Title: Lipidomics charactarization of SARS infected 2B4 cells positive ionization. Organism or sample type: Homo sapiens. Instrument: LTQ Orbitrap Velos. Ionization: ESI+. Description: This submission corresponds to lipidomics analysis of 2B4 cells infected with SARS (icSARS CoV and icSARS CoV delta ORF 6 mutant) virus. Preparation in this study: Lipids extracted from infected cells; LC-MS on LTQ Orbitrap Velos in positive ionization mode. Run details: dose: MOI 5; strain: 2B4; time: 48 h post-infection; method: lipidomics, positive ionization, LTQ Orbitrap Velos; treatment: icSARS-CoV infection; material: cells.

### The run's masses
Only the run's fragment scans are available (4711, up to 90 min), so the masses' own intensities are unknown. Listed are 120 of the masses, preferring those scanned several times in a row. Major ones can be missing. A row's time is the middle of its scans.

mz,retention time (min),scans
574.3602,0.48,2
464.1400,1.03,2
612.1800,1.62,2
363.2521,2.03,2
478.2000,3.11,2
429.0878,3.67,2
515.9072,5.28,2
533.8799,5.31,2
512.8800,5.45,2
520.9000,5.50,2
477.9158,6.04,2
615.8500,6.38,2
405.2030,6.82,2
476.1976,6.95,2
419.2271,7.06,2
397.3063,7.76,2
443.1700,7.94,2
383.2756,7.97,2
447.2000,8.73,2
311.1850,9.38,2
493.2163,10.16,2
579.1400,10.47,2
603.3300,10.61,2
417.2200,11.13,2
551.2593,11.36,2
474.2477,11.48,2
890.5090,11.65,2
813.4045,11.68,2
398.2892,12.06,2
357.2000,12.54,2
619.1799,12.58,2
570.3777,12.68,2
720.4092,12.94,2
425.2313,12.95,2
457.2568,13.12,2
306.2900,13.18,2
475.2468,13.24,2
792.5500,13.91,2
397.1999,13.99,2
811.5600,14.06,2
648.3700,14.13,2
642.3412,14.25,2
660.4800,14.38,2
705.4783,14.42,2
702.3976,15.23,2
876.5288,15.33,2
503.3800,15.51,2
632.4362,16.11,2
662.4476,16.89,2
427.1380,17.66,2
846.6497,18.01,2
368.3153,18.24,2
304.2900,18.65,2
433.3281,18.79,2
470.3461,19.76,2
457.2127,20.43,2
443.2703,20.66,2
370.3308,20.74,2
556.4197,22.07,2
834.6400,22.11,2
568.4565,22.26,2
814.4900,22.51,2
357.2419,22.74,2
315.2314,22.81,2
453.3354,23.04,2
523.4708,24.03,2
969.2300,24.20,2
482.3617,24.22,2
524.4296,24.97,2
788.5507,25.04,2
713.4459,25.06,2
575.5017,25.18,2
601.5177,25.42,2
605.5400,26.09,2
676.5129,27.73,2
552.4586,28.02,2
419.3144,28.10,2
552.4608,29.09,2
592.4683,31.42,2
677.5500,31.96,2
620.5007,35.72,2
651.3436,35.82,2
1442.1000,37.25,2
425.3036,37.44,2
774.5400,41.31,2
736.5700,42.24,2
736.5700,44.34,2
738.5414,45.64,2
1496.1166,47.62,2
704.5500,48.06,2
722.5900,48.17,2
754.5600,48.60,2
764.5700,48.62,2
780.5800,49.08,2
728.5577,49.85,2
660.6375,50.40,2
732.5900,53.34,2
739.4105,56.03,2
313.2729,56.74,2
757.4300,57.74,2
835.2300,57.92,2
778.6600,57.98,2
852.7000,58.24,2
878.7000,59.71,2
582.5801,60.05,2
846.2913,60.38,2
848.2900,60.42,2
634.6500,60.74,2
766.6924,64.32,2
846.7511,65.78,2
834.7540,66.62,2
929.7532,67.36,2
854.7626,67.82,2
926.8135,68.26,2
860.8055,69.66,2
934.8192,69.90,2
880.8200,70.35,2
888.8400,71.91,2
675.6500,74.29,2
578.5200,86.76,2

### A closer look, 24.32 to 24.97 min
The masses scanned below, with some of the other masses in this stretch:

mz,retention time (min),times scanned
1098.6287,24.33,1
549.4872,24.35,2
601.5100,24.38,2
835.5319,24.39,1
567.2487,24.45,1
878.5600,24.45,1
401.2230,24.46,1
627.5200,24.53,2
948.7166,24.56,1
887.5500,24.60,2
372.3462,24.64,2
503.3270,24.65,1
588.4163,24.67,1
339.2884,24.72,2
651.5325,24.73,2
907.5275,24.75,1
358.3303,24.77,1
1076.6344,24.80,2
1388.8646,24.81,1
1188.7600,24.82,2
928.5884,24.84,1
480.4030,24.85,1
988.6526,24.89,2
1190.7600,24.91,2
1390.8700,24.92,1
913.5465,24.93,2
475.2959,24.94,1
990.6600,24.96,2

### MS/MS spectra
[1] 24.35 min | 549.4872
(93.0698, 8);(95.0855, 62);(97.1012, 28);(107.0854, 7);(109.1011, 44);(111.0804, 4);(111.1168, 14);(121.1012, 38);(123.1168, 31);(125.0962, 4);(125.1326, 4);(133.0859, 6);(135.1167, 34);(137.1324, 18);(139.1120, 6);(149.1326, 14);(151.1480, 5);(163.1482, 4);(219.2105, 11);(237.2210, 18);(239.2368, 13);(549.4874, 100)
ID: Ion formula C35H65O4+; adduct and structure open. (p = 0.99).
Assigned peaks: m/z 549.4874 C35H65O4+ precursor; m/z 239.2368 C16H31O+; m/z 237.2210 C16H29O+; m/z 219.2105 C16H27+; m/z 163.1482 C12H19+; m/z 151.1480 C11H19+; m/z 149.1326 C11H17+; m/z 139.1120 C9H15O+; m/z 137.1324 C10H17+; m/z 135.1167 C10H15+; m/z 125.1326 C9H17+; m/z 125.0962 C8H13O+; m/z 123.1168 C9H15+; m/z 121.1012 C9H13+; m/z 111.1168 C8H15+; m/z 111.0804 C7H11O+; m/z 109.1011 C8H13+; m/z 107.0854 C8H11+; m/z 97.1012 C7H13+; m/z 95.0855 C7H11+; m/z 93.0698 C7H9+

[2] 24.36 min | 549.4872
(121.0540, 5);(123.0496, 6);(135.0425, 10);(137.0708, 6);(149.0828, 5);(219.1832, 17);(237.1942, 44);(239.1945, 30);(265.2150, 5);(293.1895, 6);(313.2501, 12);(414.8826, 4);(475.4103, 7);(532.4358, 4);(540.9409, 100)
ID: Ion formula C35H65O4+; adduct and structure open. This scan alone may not settle the call. Some main peaks are unassigned, so the spectrum may be mixed.

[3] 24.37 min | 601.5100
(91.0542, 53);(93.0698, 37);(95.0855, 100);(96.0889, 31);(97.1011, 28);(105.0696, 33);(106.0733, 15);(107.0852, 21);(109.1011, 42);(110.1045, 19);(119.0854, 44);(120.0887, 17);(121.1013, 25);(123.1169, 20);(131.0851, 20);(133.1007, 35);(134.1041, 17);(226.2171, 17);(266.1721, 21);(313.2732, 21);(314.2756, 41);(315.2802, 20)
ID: Small ions: 133.1007 C10H13+, 131.0851 C10H11+, 123.1169 C9H15+, 121.1013 C9H13+, 119.0854 C9H11+, 109.1011 C8H13+, 107.0852 C8H11+, 105.0696 C8H9+, 97.1011 C7H13+, 95.0855 C7H11+, 93.0698 C7H9+, 91.0542 C7H7+. No formula scored well. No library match.

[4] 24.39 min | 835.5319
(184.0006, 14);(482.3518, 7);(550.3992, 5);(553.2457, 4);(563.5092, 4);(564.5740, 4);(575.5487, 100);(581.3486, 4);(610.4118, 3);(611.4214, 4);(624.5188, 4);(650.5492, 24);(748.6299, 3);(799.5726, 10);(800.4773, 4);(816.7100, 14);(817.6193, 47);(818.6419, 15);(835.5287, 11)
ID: Tentative composition C43H80O13P+. This scan alone may not settle the call.

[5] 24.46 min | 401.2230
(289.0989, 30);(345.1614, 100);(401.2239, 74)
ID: Precursor loses C4H8 to 345.1614. Tentative formulas, best first: C24H34O3P+, score 0.76; C14H33N4O9+, score 0.20. Under C24H34O3P+: assigned product ions: 345.1614 C20H26O3P+, 289.0989 C16H18O3P+. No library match.

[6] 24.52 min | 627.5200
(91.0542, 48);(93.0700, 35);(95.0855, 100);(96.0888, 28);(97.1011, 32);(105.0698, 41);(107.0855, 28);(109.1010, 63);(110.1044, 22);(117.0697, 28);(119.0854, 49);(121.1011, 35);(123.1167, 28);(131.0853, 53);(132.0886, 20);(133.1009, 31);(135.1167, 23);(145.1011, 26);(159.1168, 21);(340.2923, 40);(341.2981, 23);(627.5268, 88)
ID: Small ions: 159.1168 C12H15+, 145.1011 C11H13+, 135.1167 C10H15+, 133.1009 C10H13+, 131.0853 C10H11+, 123.1167 C9H15+, 121.1011 C9H13+, 119.0854 C9H11+, 117.0697 C9H9+, 109.1010 C8H13+, 107.0855 C8H11+, 105.0698 C8H9+, 97.1011 C7H13+, 95.0855 C7H11+, 93.0700 C7H9+, 91.0542 C7H7+. Tentative formulas, best first: C37H71O7+, score 0.25. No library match.

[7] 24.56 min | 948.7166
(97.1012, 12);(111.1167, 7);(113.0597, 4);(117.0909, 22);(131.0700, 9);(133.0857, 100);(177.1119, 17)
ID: Tentatively CCCCCCCCCCCCCCCCCCOCCOCCOCCOCCOCCOCCOCCOCCOCCOCCOCCOCCOCCOCCOCCO or a related isomer (C48H98O16, [M+NH4]+). (p = 0.62).
Assigned peaks: m/z 177.1119 C8H17O4+; m/z 133.0857 C6H13O3+; m/z 131.0700 C6H11O3+; m/z 117.0909 C6H13O2+; m/z 111.1167 C8H15+; m/z 97.1012 C7H13+

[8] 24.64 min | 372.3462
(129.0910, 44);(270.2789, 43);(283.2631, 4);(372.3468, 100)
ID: Ion formula C22H46NO3+; adduct and structure open. This scan alone may not settle the call. (p = 0.92).
Assigned peaks: m/z 372.3468 C22H46NO3+ precursor; m/z 283.2631 C18H35O2+ loss of C4H11NO; m/z 270.2789 C17H36NO+; m/z 129.0910 C7H13O2+

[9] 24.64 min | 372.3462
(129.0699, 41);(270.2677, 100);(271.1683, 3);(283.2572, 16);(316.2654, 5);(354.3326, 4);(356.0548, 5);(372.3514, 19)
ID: Tentative composition C22H46NO3+. This scan alone may not settle the call. Some main peaks are unassigned, so the spectrum may be mixed.

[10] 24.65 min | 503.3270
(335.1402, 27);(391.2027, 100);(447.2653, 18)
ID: Likely formula C30H47O4P ([M+H]+, ion C30H48O4P+). (p = 0.72).
Assigned peaks: m/z 447.2653 C26H40O4P+ loss of C4H8; m/z 391.2027 C22H32O4P+; m/z 335.1402 C18H24O4P+
Possible structures for C30H47O4P [M+H]+ (probability): bis(2,4-ditert-butylphenyl) ethyl phosphate, CCOP(=O)(Oc1ccc(C(C)(C)C)cc1C(C)(C)C)Oc1ccc(C(C)(C)C)cc1C(C)(C)C, p=0.06; CC(C)(C)c1cc(CP(=O)(O)Cc2cc(C(C)(C)C)c(O)c(C(C)(C)C)c2)cc(C(C)(C)C)c1O, p=0.04; bis(2,4-ditert-butylphenyl) 2-hydroxyethyl phosphite, CC(C)(C)c1ccc(OP(OCCO)Oc2ccc(C(C)(C)C)cc2C(C)(C)C)c(C(C)(C)C)c1, p=0.04; other, p=0.86

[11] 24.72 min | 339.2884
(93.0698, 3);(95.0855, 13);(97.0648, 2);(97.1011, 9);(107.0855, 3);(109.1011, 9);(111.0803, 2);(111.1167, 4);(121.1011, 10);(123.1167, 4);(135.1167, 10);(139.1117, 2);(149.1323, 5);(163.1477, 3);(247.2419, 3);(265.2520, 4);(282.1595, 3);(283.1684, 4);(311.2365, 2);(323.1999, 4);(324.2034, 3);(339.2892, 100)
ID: Ion formula C21H39O3+; adduct and structure open. (p = 1.00).
Assigned peaks: m/z 339.2892 C21H39O3+ precursor; m/z 265.2520 C18H33O+ loss of C3H6O2; m/z 247.2419 C18H31+ loss of C3H8O3; m/z 163.1477 C12H19+; m/z 149.1323 C11H17+; m/z 139.1117 C9H15O+; m/z 135.1167 C10H15+; m/z 123.1167 C9H15+; m/z 121.1011 C9H13+; m/z 111.1167 C8H15+; m/z 111.0803 C7H11O+; m/z 109.1011 C8H13+; m/z 107.0855 C8H11+; m/z 97.1011 C7H13+; m/z 97.0648 C6H9O+; m/z 95.0855 C7H11+; m/z 93.0698 C7H9+

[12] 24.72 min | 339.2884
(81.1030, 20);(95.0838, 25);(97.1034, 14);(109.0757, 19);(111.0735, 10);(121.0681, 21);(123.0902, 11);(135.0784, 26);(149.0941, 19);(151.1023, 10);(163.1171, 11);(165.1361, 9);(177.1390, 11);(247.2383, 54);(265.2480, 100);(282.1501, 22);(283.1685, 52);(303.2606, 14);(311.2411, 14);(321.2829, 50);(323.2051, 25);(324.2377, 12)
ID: Tentative composition C21H39O3+. Some main peaks are unassigned, so the spectrum may be mixed.

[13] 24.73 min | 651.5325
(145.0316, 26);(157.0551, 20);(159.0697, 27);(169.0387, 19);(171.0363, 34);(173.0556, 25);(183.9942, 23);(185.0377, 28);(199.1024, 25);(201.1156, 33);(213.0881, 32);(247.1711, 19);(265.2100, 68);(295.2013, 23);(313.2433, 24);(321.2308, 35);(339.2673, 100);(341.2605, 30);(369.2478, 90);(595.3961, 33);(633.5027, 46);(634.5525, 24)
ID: Ion formula C43H71O4+; adduct and structure open. This scan alone may not settle the call. Some main peaks are unassigned, so the spectrum may be mixed.

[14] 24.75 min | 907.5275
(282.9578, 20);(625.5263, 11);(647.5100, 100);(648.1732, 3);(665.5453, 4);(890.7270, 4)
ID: Probably PI 40:8, C49H79O13P, as [M+H]+. This scan alone may not settle the call. (p = 0.72).
Assigned peaks: m/z 647.5100 C36H71O9+

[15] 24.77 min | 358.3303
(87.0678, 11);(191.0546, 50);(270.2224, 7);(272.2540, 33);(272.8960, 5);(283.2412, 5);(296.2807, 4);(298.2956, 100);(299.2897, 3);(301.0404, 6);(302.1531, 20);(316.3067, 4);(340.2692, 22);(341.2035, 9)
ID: Ion formula C21H44NO3+; adduct and structure open. This scan alone may not settle the call. Some main peaks are unassigned, so the spectrum may be mixed.

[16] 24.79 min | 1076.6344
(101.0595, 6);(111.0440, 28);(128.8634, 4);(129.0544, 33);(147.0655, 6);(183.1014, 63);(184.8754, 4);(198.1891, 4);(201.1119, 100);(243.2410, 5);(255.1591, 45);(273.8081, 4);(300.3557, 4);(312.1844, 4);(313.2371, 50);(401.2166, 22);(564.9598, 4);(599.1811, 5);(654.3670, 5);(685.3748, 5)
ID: Small ions: 129.0544 C6H9O3+, 111.0440 C6H7O2+, 101.0595 C5H9O2+. No formula scored well. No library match.

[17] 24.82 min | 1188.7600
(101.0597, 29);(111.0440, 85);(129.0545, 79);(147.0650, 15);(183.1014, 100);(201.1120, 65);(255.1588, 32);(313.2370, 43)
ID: Small ions: 129.0545 C6H9O3+, 111.0440 C6H7O2+, 101.0597 C5H9O2+. No formula scored well. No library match.

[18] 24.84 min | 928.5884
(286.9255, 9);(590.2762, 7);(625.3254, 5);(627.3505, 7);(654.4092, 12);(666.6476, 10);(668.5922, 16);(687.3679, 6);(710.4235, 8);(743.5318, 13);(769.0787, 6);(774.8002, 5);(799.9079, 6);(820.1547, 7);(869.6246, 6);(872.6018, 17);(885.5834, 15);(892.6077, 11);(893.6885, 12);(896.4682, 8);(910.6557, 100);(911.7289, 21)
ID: Tentative composition C49H87NO13P+.

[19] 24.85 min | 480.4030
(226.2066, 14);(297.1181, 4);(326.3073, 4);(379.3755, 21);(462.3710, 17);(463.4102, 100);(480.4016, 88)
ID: Tentative composition C29H54NO4+. This scan alone may not settle the call.

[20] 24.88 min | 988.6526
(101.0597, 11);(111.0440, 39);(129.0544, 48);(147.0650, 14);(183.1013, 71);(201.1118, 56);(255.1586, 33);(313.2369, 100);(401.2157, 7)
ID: Tentative composition C52H94NO16+. (p = 0.64).
Assigned peaks: m/z 401.2157 C20H33O8+; m/z 313.2369 C18H33O4+; m/z 255.1586 C14H23O4+; m/z 201.1118 C10H17O4+; m/z 183.1013 C10H15O3+; m/z 147.0650 C6H11O4+; m/z 129.0544 C6H9O3+; m/z 111.0440 C6H7O2+; m/z 101.0597 C5H9O2+

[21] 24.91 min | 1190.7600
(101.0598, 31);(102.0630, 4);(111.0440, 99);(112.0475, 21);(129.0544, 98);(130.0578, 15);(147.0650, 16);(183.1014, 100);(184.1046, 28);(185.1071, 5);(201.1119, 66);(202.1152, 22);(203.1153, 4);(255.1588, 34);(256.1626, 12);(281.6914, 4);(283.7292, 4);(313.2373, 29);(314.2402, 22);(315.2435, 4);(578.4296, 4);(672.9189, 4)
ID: Tentative composition C63H106N5O16+. The selected precursor is its M+2 isotope peak. (p = 0.58)

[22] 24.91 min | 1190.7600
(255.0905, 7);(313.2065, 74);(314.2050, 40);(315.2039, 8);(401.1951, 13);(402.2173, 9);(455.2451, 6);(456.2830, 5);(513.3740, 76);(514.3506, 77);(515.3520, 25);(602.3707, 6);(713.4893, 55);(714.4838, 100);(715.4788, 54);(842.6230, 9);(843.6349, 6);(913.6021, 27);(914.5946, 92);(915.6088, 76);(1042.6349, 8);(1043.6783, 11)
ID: Tentative composition C63H106N5O16+. The selected precursor is its M+2 isotope peak. (p = 0.56)

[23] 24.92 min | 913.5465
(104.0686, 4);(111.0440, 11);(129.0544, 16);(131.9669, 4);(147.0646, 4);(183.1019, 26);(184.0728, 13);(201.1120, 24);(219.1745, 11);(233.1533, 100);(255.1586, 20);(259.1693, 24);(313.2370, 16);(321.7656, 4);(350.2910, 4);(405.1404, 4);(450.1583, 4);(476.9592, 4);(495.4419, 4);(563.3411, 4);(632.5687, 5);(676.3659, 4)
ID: Small ions: 129.0544 C6H9O3+, 111.0440 C6H7O2+. No formula scored well. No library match.

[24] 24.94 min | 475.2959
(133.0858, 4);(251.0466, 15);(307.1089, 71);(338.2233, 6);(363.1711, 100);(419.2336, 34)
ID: Likely formula C28H43O4P ([M+H]+, ion C28H44O4P+). (p = 0.99). Likely class: Organic phosphoric acids and derivatives.
Assigned peaks: m/z 419.2336 C24H36O4P+ loss of C4H8; m/z 363.1711 C20H28O4P+; m/z 307.1089 C16H20O4P+; m/z 251.0466 C12H12O4P+
Possible structures for C28H43O4P [M+H]+ (probability): bis(2,4-ditert-butylphenyl) hydrogen phosphate, CC(C)(C)c1ccc(OP(=O)(O)Oc2ccc(C(C)(C)C)cc2C(C)(C)C)c(C(C)(C)C)c1, p=0.35; other, p=0.65

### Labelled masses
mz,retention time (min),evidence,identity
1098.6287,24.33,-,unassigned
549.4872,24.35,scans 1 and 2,C35H65O4+
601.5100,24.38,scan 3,unassigned
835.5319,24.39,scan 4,tentatively C43H80O13P+
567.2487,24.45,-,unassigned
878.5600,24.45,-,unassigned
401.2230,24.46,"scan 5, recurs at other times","unassigned (perhaps background, or a peak's tail)"
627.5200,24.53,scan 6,unassigned
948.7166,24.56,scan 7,"tentatively CCCCCCCCCCCCCCCCCCOCCOCCOCCOCCOCCOCCOCCOCCOCCOCCOCCOCCOCCOCCOCCO or an isomer, C48H98O16 [M+NH4]+, usually a lab contaminant"
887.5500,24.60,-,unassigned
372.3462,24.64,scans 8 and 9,probably C22H46NO3+
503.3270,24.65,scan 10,probably C30H47O4P [M+H]+
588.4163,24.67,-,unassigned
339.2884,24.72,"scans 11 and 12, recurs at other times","C21H39O3+ (perhaps background, or a peak's tail)"
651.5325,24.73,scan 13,probably C43H71O4+ (the spectrum may be mixed)
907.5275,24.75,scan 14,"likely PI 40:8, C49H79O13P [M+H]+"
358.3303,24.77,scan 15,probably C21H44NO3+ (the spectrum may be mixed)
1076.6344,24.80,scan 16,unassigned
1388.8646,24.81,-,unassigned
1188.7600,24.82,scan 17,unassigned
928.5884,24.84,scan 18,tentatively C49H87NO13P+
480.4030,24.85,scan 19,tentatively C29H54NO4+
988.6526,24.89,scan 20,tentatively C52H94NO16+
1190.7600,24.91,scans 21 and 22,perhaps an isotope peak of C63H106N5O16+
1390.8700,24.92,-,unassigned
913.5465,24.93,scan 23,unassigned
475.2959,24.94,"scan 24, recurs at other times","probably C28H43O4P [M+H]+ (perhaps background, or a peak's tail)"
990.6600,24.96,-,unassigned